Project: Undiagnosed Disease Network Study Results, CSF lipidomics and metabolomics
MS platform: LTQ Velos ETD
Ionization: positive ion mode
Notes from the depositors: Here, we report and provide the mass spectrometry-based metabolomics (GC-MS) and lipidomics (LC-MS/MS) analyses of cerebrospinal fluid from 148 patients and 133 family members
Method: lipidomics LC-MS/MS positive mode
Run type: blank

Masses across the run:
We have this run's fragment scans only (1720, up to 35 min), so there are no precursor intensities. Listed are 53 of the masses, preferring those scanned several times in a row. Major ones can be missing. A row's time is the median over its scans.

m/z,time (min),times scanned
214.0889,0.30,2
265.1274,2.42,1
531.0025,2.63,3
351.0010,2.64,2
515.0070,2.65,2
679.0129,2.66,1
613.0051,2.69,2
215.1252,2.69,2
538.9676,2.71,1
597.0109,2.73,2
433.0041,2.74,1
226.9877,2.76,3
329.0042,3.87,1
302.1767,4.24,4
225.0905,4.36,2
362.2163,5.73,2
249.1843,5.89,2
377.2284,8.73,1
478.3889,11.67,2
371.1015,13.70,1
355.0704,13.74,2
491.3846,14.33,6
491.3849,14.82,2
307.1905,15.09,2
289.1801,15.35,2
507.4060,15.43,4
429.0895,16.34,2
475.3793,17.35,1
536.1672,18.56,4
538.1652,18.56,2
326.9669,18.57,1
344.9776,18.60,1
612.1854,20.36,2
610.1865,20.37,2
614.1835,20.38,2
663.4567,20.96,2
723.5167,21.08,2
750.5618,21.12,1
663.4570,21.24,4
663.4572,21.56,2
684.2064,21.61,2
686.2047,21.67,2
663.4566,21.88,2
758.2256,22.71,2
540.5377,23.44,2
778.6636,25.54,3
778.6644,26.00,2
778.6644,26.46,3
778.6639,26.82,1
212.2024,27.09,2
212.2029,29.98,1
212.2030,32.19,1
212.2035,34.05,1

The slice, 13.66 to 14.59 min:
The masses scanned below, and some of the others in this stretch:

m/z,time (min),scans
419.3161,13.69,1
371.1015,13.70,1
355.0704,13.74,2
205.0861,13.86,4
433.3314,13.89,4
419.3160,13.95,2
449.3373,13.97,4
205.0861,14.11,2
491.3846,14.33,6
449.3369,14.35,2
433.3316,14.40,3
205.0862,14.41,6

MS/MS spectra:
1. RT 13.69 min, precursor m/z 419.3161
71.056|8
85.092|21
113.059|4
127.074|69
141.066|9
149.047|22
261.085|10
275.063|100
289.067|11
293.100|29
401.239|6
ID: Best ion formula, uncertain: C26H43O4+. A better scan would help confirm this. Some main peaks are unassigned, so the spectrum may be mixed.

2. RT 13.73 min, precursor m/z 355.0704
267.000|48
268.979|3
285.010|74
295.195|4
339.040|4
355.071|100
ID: Likely siloxane background ion.

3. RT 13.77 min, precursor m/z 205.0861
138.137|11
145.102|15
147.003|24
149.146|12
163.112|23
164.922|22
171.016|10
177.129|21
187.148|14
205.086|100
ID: Composition C12H13O3+; not identified further. A better scan would help confirm this.

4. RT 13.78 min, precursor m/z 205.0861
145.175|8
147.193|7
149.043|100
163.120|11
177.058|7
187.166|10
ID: Best ion formula, uncertain: C12H13O3+. A better scan would help confirm this. Some main peaks are unassigned, so the spectrum may be mixed.

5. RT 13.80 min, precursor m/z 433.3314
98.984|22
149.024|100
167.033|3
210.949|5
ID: Best ion formula, uncertain: C27H45O4+.
Structure candidates for C27H44O4 [M+H]+, most likely first: 2-O-decyl 1-O-nonyl benzene-1,2-dicarboxylate, CCCCCCCCCCOC(=O)c1ccccc1C(=O)OCCCCCCCCC 0.16; other 0.84
Annotated peaks: 149.024: C8H5O3+

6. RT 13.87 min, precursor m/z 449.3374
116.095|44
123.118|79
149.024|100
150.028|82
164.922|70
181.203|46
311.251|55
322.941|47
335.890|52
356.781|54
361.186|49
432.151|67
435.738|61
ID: Best ion formula, uncertain: C26H45N2O4+. A better scan would help confirm this.

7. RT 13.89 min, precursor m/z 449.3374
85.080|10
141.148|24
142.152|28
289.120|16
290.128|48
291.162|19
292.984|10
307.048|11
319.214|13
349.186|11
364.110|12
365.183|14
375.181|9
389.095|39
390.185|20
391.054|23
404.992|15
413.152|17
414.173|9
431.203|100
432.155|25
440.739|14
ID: Best ion formula, uncertain: C26H45N2O4+. A better scan would help confirm this. Some main peaks are unassigned, so the spectrum may be mixed.

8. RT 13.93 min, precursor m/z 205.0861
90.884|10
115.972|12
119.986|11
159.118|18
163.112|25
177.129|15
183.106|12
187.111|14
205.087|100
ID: Composition C12H13O3+; not identified further. A better scan would help confirm this.

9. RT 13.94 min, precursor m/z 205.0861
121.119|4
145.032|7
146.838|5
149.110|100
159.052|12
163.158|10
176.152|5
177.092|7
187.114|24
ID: Composition C12H13O3+; not identified further. A better scan would help confirm this. Some main peaks are unassigned, so the spectrum may be mixed.

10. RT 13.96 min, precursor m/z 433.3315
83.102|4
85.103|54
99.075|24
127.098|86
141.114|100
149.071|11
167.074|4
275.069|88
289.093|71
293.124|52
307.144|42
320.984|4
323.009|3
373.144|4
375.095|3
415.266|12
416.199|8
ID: Best ion formula, uncertain: C27H45O4+. A better scan would help confirm this. Some main peaks are unassigned, so the spectrum may be mixed.

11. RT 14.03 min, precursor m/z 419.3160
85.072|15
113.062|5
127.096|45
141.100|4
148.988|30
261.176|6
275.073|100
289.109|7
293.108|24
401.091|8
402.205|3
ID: Best ion formula, uncertain: C26H43O4+. A better scan would help confirm this. Some main peaks are unassigned, so the spectrum may be mixed.

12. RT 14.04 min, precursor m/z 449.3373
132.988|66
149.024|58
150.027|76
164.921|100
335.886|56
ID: Best ion formula, uncertain: C26H45N2O4+. A better scan would help confirm this.

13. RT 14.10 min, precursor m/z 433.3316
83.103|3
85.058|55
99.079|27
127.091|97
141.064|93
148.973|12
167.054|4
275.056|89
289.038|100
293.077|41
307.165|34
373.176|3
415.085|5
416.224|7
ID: Best ion formula, uncertain: C27H45O4+. A better scan would help confirm this. Some main peaks are unassigned, so the spectrum may be mixed.

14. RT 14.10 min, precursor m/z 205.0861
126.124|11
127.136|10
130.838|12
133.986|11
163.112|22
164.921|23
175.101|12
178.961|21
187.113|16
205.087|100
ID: Best ion formula, uncertain: C12H13O3+. A better scan would help confirm this.

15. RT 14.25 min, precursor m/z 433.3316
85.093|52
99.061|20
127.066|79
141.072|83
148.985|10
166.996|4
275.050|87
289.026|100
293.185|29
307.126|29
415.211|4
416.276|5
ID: Best ion formula, uncertain: C27H45O4+. A better scan would help confirm this. Some main peaks are unassigned, so the spectrum may be mixed.

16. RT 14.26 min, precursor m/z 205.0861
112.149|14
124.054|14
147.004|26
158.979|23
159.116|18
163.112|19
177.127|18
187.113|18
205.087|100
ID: Best ion formula, uncertain: C12H13O3+. A better scan would help confirm this.

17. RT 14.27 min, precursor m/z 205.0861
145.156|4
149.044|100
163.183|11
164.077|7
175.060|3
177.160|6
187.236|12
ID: Composition C12H13O3+; not identified further. A better scan would help confirm this. Some main peaks are unassigned, so the spectrum may be mixed.

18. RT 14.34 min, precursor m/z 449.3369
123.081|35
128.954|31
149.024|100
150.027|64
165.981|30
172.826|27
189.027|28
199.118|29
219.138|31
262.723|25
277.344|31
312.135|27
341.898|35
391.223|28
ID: Best ion formula, uncertain: C26H45N2O4+. A better scan would help confirm this.

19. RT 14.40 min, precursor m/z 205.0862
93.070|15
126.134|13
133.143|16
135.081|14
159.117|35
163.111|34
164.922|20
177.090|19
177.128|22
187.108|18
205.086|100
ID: Best ion formula, uncertain: C12H13O3+. A better scan would help confirm this.

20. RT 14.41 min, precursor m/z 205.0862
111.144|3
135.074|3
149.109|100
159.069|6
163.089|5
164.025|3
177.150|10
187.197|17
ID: Composition C12H13O3+; not identified further. A better scan would help confirm this. Some main peaks are unassigned, so the spectrum may be mixed.

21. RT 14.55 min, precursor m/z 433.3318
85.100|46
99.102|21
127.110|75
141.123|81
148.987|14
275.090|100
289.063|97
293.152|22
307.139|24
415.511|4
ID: Best ion formula, uncertain: C27H45O4+. A better scan would help confirm this. Some main peaks are unassigned, so the spectrum may be mixed.

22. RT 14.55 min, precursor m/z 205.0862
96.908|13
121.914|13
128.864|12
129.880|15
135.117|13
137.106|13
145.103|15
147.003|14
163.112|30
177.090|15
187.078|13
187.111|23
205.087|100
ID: Best ion formula, uncertain: C12H13O3+. A better scan would help confirm this.

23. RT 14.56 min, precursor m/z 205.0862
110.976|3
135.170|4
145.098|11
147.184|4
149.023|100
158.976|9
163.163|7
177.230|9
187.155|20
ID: Best ion formula, uncertain: C12H13O3+.
Annotated peaks: 149.023: C8H5O3+

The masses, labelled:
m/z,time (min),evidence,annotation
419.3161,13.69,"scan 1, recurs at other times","tentatively C26H43O4+ (the spectrum may be mixed) (perhaps background, or a peak's tail)"
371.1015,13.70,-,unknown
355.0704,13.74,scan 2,probably a siloxane background ion
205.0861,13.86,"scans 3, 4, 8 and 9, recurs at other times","probably C12H13O3+ (perhaps background, or a peak's tail)"
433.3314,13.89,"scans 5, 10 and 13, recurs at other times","tentatively C27H45O4+ (perhaps background, or a peak's tail)"
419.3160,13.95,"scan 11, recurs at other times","tentatively C26H43O4+ (the spectrum may be mixed) (perhaps background, or a peak's tail)"
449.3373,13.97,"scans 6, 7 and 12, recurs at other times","tentatively C26H45N2O4+ (perhaps background, or a peak's tail)"
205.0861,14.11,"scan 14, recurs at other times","tentatively C12H13O3+ (perhaps background, or a peak's tail)"
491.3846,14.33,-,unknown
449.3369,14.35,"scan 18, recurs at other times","tentatively C26H45N2O4+ (perhaps background, or a peak's tail)"
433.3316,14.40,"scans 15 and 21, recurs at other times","tentatively C27H45O4+ (the spectrum may be mixed) (perhaps background, or a peak's tail)"
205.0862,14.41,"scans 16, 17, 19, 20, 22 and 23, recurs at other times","tentatively C12H13O3+ (perhaps background, or a peak's tail)"